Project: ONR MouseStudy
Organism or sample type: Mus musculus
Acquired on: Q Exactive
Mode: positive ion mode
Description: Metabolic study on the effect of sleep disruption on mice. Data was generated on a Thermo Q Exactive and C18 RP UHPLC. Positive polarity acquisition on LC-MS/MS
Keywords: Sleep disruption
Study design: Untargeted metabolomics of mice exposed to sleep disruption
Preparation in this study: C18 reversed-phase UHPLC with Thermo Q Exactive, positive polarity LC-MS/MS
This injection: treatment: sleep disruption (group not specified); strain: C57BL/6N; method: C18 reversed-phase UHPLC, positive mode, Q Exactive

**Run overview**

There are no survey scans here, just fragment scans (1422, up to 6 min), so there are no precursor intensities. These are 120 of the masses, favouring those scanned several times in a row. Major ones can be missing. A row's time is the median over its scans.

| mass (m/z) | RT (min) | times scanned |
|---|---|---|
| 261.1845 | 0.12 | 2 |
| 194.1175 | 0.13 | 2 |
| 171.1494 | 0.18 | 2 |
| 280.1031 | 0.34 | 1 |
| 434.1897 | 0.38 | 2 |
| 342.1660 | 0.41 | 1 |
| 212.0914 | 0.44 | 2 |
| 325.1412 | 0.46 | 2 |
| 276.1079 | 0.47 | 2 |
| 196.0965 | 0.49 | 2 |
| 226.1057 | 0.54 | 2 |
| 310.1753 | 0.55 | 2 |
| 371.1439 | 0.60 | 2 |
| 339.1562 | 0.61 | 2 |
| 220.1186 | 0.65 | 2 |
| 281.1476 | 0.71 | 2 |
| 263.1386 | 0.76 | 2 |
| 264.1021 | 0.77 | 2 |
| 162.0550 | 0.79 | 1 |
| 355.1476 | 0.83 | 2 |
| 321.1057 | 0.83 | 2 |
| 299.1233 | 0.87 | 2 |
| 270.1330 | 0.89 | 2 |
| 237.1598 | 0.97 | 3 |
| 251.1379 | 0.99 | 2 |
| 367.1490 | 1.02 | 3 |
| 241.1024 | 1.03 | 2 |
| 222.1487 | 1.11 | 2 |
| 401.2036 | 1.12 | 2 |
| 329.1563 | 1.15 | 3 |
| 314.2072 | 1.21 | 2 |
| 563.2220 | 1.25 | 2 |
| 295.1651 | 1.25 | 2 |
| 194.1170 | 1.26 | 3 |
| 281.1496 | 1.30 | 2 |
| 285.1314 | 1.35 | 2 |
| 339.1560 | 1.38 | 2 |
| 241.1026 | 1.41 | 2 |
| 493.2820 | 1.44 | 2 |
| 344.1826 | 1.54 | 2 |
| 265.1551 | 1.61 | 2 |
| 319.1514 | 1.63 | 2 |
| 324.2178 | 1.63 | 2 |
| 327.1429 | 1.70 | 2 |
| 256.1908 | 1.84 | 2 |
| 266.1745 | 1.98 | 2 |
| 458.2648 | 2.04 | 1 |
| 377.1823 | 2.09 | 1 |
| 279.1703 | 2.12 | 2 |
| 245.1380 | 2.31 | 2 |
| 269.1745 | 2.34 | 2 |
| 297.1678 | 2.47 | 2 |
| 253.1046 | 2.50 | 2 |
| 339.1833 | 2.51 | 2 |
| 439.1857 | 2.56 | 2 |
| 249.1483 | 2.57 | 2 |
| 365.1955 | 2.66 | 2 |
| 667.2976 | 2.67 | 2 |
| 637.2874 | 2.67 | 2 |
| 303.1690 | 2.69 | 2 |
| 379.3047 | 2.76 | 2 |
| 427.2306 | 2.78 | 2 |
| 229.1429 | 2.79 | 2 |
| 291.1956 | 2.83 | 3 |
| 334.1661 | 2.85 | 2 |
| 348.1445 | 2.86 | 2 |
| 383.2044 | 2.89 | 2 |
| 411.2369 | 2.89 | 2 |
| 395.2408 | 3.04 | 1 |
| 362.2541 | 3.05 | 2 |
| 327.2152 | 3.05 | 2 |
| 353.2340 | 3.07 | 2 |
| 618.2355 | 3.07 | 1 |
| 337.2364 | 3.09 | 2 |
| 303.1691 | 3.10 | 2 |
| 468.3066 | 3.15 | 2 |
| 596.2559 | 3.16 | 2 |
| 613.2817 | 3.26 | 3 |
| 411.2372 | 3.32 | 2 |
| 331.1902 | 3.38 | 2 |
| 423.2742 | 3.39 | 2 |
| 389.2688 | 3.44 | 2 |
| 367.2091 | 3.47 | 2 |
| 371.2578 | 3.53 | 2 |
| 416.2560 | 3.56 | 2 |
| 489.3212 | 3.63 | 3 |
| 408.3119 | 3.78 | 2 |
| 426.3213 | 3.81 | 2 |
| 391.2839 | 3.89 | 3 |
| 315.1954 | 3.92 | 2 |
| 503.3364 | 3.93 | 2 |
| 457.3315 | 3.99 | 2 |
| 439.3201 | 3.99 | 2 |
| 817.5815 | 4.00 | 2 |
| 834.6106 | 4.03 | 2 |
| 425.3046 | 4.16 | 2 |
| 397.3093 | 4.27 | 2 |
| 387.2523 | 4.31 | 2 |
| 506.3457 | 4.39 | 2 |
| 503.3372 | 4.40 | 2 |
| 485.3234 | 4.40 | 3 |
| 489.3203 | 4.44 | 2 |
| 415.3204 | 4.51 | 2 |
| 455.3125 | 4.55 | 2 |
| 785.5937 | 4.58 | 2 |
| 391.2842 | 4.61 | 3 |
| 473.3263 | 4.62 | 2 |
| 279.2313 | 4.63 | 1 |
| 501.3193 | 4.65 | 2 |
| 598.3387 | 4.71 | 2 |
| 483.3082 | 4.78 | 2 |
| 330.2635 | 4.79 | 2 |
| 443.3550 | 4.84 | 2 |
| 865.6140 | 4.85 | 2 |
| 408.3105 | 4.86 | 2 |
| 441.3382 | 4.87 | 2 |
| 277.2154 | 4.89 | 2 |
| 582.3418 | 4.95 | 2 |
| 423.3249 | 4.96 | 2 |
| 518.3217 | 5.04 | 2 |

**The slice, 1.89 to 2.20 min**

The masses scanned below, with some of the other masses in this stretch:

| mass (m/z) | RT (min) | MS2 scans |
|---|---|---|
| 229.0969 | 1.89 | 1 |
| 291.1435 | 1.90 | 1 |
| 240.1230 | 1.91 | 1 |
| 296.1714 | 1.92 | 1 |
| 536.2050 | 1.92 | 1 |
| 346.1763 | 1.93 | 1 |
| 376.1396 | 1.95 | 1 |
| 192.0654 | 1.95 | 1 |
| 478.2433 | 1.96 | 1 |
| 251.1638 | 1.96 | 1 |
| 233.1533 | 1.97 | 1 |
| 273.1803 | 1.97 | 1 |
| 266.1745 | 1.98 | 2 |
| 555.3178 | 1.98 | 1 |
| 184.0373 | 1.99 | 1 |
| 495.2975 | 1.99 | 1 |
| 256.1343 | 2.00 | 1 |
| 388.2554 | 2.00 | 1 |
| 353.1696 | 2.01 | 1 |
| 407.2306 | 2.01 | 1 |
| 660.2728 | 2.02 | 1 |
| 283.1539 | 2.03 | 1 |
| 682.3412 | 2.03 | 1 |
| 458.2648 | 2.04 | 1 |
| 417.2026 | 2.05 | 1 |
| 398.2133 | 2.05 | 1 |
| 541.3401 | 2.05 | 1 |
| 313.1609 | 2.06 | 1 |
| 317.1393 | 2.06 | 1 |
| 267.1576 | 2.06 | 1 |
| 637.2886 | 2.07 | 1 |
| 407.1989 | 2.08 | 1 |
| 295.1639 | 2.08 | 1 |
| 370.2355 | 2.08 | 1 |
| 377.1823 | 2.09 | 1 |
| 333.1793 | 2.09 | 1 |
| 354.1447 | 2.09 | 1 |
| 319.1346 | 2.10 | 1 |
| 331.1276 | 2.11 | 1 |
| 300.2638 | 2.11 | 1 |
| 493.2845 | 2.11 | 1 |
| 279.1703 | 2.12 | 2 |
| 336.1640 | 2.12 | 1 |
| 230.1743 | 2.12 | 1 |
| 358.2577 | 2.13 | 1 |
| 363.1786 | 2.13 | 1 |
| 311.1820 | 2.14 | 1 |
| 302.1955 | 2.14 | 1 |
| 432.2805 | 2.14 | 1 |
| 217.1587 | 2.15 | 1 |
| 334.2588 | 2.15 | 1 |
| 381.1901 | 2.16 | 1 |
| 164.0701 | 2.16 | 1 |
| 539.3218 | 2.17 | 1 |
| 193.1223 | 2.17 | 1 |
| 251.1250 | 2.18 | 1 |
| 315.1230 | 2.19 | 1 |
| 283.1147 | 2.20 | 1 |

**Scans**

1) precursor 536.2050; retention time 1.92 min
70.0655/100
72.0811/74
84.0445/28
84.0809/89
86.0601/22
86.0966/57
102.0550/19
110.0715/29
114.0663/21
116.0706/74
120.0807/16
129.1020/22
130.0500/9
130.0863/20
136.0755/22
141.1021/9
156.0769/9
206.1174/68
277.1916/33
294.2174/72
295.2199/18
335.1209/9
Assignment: Peaks explained: 84.0809 C5H10N+, 70.0655 C4H8N+. C25H34N3O8S+; most likely C25H33N3O8S as [M+H]+. No structure assigned.

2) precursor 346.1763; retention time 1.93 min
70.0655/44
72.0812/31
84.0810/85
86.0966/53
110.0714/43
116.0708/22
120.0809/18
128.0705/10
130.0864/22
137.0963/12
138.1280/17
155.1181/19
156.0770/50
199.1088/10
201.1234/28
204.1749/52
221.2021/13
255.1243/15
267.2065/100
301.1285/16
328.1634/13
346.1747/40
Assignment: Fragments with one fitting formula: 116.0708 C5H10NO2+, 86.0966 C5H12N+, 84.0810 C5H10N+, 72.0812 C4H10N+, 70.0655 C4H8N+.

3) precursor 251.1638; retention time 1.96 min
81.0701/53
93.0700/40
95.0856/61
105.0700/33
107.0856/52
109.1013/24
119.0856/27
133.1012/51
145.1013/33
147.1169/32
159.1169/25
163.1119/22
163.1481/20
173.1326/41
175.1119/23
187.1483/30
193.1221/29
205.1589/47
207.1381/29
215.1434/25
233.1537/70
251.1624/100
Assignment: Precursor loses H2O to 233.1537, 2 H2O to 215.1434, CH2O2 to 205.1589, CH2O2 + H2O to 187.1483. Fragments with one fitting formula: 173.1326 C13H17+, 107.0856 C8H11+, 95.0856 C7H11+, 93.0700 C7H9+, 81.0701 C6H9+.

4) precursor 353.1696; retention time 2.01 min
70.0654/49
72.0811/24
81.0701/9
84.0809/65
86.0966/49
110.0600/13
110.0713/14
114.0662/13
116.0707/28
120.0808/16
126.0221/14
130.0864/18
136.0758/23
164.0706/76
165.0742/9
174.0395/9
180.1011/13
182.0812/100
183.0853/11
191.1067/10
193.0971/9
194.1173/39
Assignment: Fragments with one fitting formula: 116.0707 C5H10NO2+, 86.0966 C5H12N+, 84.0809 C5H10N+, 72.0811 C4H10N+, 70.0654 C4H8N+. Candidate ion formulas, none certain: C17H25N2O6+, score 0.31.

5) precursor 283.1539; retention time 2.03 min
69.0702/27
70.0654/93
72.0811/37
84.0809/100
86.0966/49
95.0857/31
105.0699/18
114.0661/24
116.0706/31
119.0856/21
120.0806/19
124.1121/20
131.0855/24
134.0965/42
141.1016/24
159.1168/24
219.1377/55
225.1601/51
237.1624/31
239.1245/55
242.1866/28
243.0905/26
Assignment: Precursor loses CH2O2 + H2O to 219.1377. Fragments with one fitting formula: 134.0965 C9H12N+, 86.0966 C5H12N+, 84.0809 C5H10N+, 72.0811 C4H10N+, 70.0654 C4H8N+.

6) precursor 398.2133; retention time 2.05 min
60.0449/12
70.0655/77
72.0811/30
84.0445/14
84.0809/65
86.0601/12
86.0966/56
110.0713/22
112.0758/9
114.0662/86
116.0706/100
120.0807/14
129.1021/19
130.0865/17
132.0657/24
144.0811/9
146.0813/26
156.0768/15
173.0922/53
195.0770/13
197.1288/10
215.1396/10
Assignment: Fragments with one fitting formula: 116.0706 C5H10NO2+, 86.0966 C5H12N+, 84.0809 C5H10N+, 72.0811 C4H10N+, 70.0655 C4H8N+. Candidate ion formulas, none certain: C15H32N3O9+, score 0.29.

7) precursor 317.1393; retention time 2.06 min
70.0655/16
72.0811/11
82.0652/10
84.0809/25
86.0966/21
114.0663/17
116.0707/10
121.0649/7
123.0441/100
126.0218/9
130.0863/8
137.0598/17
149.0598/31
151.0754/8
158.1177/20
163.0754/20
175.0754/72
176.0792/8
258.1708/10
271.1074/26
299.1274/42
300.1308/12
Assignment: Fragments with one fitting formula: 158.1177 C8H16NO2+, 86.0966 C5H12N+, 84.0809 C5H10N+, 72.0811 C4H10N+, 70.0655 C4H8N+.

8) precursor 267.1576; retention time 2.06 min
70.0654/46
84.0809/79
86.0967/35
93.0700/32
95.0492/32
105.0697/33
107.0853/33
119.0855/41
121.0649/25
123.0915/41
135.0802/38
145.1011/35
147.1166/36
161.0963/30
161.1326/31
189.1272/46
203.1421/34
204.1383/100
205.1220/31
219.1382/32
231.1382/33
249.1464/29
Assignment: Precursor loses H2O to 249.1464, CH2O2 + H2O to 203.1421. Fragments with one fitting formula: 147.1166 C11H15+, 123.0915 C7H11N2+, 119.0855 C9H11+, 84.0809 C5H10N+, 70.0654 C4H8N+.

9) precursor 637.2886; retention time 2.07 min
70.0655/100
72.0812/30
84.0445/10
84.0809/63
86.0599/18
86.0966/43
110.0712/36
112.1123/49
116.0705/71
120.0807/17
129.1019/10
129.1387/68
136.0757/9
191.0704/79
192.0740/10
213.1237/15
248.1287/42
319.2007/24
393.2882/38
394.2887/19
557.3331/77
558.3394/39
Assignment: Precursor loses SO3 to 557.3331. Fragments with one fitting formula: 129.1387 C7H17N2+, 116.0705 C5H10NO2+, 112.1123 C7H14N+, 84.0809 C5H10N+, 70.0655 C4H8N+.

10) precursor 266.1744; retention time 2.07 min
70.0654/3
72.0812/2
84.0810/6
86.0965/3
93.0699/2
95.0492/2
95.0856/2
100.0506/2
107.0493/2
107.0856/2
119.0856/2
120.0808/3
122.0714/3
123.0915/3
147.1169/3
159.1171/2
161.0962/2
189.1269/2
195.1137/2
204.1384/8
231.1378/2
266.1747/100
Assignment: Precursor loses H2O + NH3 to 231.1378. Ion formula probably C15H24NO3+.
Structure candidates for C15H20O3 [M+NH4]+, most likely first: Quadrone, CC1(C)CC23C4COC(=O)C2CCC1C3CC4=O 0.14 | C=C1CC2OC(=O)C(C)C2CC2C1CC1OC12C 0.03 | none of these 0.83

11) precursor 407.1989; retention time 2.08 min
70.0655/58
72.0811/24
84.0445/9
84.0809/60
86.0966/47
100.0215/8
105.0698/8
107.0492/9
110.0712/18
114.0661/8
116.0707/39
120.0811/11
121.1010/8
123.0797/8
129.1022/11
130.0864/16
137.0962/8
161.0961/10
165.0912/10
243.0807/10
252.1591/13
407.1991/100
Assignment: Fragments with one fitting formula: 116.0707 C5H10NO2+, 86.0966 C5H12N+, 84.0809 C5H10N+, 72.0811 C4H10N+, 70.0655 C4H8N+. Candidate ion formulas, none certain: C21H31N2O4S+, score 0.24.

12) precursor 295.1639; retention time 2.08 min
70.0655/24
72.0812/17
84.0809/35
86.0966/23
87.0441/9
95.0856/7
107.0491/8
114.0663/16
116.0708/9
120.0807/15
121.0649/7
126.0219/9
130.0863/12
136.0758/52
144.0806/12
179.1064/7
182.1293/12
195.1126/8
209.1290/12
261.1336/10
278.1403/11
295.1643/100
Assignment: Tentatively H-Tyr-Ile-OH, CCC(C)C(NC(=O)C(N)Cc1ccc(O)cc1)C(=O)O or a related isomer (C15H22N2O4, [M+H]+). This scan alone may not settle the call.
Structure candidates for C15H22N2O4 [M+H]+, most likely first: H-Tyr-Ile-OH, CCC(C)C(NC(=O)C(N)Cc1ccc(O)cc1)C(=O)O 0.12 | H-Tyr-Leu-OH, CC(C)CC(NC(=O)C(N)Cc1ccc(O)cc1)C(=O)O 0.06 | none of these 0.82

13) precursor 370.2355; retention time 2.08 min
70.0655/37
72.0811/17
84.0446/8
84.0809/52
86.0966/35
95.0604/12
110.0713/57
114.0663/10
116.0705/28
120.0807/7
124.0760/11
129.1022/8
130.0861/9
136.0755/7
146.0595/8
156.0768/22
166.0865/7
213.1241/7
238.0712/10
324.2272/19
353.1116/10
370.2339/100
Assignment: Ion formula probably C18H32N3O5+. This scan alone may not settle the call.

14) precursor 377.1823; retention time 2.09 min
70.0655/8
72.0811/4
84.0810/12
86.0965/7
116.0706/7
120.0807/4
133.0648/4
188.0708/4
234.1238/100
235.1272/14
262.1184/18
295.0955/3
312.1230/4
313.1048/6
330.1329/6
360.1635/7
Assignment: Tentatively Asn-Phe-Pro, NC(=O)CC(N)C(=O)NC(Cc1ccccc1)C(=O)N1CCCC1C(=O)O or a related isomer (C18H24N4O5, [M+H]+).
Structure candidates for C18H24N4O5 [M+H]+, most likely first: Asn-Phe-Pro, NC(=O)CC(N)C(=O)NC(Cc1ccccc1)C(=O)N1CCCC1C(=O)O 0.41 | Phe-Asn-Pro, NC(=O)CC(NC(=O)C(N)Cc1ccccc1)C(=O)N1CCCC1C(=O)O 0.11 | NCC(=O)NCC(=O)NC(Cc1ccccc1)C(=O)N1CCCC1C(=O)O 0.07 | none of these 0.41

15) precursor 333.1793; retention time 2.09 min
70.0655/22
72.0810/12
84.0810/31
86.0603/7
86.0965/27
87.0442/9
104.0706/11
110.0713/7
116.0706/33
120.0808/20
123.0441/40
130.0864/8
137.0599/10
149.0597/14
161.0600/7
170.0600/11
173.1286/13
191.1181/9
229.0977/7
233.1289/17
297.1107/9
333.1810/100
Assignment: C18H25N2O4+; most likely C18H24N2O4 as [M+H]+. No structure assigned. This scan alone may not settle the call.

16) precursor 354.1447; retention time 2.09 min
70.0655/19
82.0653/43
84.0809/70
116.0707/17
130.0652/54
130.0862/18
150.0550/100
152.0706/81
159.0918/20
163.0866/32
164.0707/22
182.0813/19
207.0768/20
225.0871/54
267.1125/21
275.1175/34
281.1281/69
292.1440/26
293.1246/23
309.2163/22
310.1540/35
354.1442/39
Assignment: Precursor loses CO2 to 310.1540. Assigned product ions: 281.1281 C17H17N2O2+, 225.0871 C10H13N2O4+, 152.0706 C8H10NO2+, 150.0550 C8H8NO2+, 130.0652 C9H8N+, 84.0809 C5H10N+. Tentatively Cc1ncc(CO)c(C2NC(C(=O)O)Cc3c2[nH]c2ccccc32)c1O (C19H19N3O4, [M+H]+).
Structure candidates for C19H19N3O4 [M+H]+, most likely first: Cc1ncc(CO)c(C2NC(C(=O)O)Cc3c2[nH]c2ccccc32)c1O 0.53 | none of these 0.47

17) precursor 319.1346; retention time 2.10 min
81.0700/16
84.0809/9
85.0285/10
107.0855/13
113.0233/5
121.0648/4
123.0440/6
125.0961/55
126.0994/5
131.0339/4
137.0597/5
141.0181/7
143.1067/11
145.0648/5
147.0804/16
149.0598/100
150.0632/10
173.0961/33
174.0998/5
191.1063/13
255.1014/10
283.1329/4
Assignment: Fragments with one fitting formula: 113.0233 C5H5O3+, 107.0855 C8H11+, 85.0285 C4H5O2+, 84.0809 C5H10N+, 81.0700 C6H9+.

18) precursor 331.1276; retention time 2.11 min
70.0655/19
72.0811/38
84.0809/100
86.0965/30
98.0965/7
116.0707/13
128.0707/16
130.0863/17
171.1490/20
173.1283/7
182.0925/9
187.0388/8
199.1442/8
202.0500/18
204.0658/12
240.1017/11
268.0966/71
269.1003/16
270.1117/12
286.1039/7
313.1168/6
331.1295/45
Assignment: Candidate ion formulas, none certain: C17H19N2O5+, score 0.83. Top candidate: [M+H]+ of C17H18N2O5. Under C17H19N2O5+: fragment formulas: 268.0966 C16H14NO3+, 86.0965 C5H12N+, 84.0809 C5H10N+, 72.0811 C4H10N+.

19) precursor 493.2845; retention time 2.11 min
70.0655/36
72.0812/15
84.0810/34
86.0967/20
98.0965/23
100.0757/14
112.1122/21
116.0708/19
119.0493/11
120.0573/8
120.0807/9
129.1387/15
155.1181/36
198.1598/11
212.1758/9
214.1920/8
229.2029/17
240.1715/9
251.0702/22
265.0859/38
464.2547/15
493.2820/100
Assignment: Fragment formulas: 265.0859 C17H13O3+, 155.1181 C8H15N2O+, 84.0810 C5H10N+, 70.0655 C4H8N+. Tentatively O=C1C2c3cc(ccc3OC2c2ccc(O)cc2)C2CC(O)=NCCCN1CCCCNCCCN2 or a related isomer (C28H36N4O4, [M+H]+).
Structure candidates for C28H36N4O4 [M+H]+, most likely first: O=C1C2c3cc(ccc3OC2c2ccc(O)cc2)C2CC(O)=NCCCN1CCCCNCCCN2 0.37 | O=C1CC2NCCCNCCCCN(CCCN1)C(=O)C=Cc1ccc(O)c(c1)Oc1ccc2cc1 0.06 | O=C1CC2NCCCCNCCCN(CCCN1)C(=O)C1c3cc2ccc3OC1c1ccc(O)cc1 0.04 | O=C1CC2NCCCNCCCCN(CCCN1)C(=O)C1c3c(cccc32)OC1c1ccc(O)cc1 0.04 | none of these 0.49

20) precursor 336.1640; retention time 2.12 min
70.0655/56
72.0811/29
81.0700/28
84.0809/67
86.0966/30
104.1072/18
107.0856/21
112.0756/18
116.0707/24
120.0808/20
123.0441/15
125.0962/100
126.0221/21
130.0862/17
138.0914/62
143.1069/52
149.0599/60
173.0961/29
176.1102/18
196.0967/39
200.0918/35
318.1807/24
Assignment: Ion formula probably C14H26NO8+. Another ion of the same compound would help confirm this.

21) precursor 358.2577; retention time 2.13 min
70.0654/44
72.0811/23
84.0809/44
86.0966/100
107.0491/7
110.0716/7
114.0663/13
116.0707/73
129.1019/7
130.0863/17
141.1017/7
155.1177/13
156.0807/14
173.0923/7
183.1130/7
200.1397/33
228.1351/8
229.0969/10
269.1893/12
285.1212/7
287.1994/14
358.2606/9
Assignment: Fragments with one fitting formula: 116.0707 C5H10NO2+, 86.0966 C5H12N+, 84.0809 C5H10N+, 72.0811 C4H10N+, 70.0654 C4H8N+. Candidate ion formulas, none certain: C19H36NO5+, score 0.53.

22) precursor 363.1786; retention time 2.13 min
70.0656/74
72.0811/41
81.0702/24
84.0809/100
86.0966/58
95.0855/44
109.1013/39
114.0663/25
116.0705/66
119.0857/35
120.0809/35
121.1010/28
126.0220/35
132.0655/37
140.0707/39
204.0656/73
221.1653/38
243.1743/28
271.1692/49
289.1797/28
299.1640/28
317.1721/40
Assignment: Precursor loses CH2O2 to 317.1721, CH2O2 + H2O to 299.1640, C2H2O3 to 289.1797. Fragments with one fitting formula: 116.0705 C5H10NO2+, 95.0855 C7H11+, 86.0966 C5H12N+, 84.0809 C5H10N+, 70.0656 C4H8N+.

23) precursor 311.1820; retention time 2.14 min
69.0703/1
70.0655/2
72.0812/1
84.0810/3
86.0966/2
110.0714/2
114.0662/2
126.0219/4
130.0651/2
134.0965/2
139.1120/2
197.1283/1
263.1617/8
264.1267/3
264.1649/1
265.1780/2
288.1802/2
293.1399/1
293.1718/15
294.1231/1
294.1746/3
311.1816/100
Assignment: Precursor loses H2O to 293.1718, CH2O2 to 265.1780. Fragments with one fitting formula: 139.1120 C9H15O+, 86.0966 C5H12N+, 84.0810 C5H10N+, 70.0655 C4H8N+, 69.0703 C5H9+. Candidate ion formulas, none certain: C12H27N2O7+, score 0.14.

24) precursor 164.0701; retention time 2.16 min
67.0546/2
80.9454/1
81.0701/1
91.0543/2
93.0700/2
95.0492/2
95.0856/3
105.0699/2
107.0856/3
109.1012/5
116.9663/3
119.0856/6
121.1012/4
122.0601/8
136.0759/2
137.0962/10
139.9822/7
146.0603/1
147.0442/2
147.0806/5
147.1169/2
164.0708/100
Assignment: Precursor loses NH3 to 147.0442, H2O to 146.0603, CO to 136.0759, C2H2O to 122.0601. C9H10NO2+; most likely C9H9NO2 as [M+H]+. No structure assigned.

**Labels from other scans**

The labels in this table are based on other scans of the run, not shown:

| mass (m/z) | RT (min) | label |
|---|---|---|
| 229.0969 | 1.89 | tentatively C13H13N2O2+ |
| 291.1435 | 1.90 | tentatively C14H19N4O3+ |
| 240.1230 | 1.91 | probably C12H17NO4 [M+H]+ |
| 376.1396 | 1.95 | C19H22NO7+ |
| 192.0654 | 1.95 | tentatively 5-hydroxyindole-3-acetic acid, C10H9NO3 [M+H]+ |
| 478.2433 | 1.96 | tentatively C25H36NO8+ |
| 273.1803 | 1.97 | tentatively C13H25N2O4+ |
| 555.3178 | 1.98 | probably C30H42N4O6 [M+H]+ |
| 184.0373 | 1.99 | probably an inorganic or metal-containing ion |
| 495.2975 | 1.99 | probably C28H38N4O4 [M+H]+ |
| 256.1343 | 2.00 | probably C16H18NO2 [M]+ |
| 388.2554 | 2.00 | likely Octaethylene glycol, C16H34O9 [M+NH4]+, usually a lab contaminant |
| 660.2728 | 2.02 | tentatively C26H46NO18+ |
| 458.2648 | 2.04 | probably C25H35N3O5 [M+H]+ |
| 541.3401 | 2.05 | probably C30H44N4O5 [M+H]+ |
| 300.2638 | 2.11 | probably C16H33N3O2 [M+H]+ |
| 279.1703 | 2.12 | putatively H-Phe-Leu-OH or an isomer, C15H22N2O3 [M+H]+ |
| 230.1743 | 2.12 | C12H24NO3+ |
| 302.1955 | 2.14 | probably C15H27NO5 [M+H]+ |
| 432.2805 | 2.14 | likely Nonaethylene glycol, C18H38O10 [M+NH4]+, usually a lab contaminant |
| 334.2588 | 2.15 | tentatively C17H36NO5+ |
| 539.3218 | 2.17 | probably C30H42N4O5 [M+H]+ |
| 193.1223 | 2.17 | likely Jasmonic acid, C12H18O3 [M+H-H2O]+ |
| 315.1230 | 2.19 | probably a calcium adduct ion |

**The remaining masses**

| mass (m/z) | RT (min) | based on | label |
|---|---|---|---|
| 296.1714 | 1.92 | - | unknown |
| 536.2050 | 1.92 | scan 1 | probably C25H33N3O8S [M+H]+ |
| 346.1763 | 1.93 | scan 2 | unknown |
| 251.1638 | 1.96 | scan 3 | unknown |
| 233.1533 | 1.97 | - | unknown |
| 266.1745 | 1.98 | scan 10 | tentatively C15H24NO3+ |
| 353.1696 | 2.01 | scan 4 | unknown |
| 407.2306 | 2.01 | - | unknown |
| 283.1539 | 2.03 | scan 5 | unknown |
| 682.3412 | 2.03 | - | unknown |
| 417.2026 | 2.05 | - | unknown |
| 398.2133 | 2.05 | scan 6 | unknown |
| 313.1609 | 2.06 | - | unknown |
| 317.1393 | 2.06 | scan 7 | unknown |
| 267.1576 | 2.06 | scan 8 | unknown |
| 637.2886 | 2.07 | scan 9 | unknown |
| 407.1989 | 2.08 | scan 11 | unknown |
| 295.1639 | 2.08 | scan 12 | tentatively H-Tyr-Ile-OH or an isomer, C15H22N2O4 [M+H]+ |
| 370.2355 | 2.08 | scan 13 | tentatively C18H32N3O5+ |
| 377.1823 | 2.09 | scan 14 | tentatively Asn-Phe-Pro or an isomer, C18H24N4O5 [M+H]+ |
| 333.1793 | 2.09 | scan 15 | probably C18H24N2O4 [M+H]+ |
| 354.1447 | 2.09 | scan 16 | tentatively Cc1ncc(CO)c(C2NC(C(=O)O)Cc3c2[nH]c2ccccc32)c1O, C19H19N3O4 [M+H]+ |
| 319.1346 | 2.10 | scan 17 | unknown |
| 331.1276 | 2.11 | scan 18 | unknown |
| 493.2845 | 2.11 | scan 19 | tentatively O=C1C2c3cc(ccc3OC2c2ccc(O)cc2)C2CC(O)=NCCCN1CCCCNCCCN2 or an isomer, C28H36N4O4 [M+H]+ |
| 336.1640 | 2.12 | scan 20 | tentatively C14H26NO8+ |
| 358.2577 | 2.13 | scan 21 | unknown |
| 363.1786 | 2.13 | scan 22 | unknown |
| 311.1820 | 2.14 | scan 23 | unknown |
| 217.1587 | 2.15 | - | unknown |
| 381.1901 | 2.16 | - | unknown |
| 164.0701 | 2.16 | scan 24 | probably C9H9NO2 [M+H]+ |
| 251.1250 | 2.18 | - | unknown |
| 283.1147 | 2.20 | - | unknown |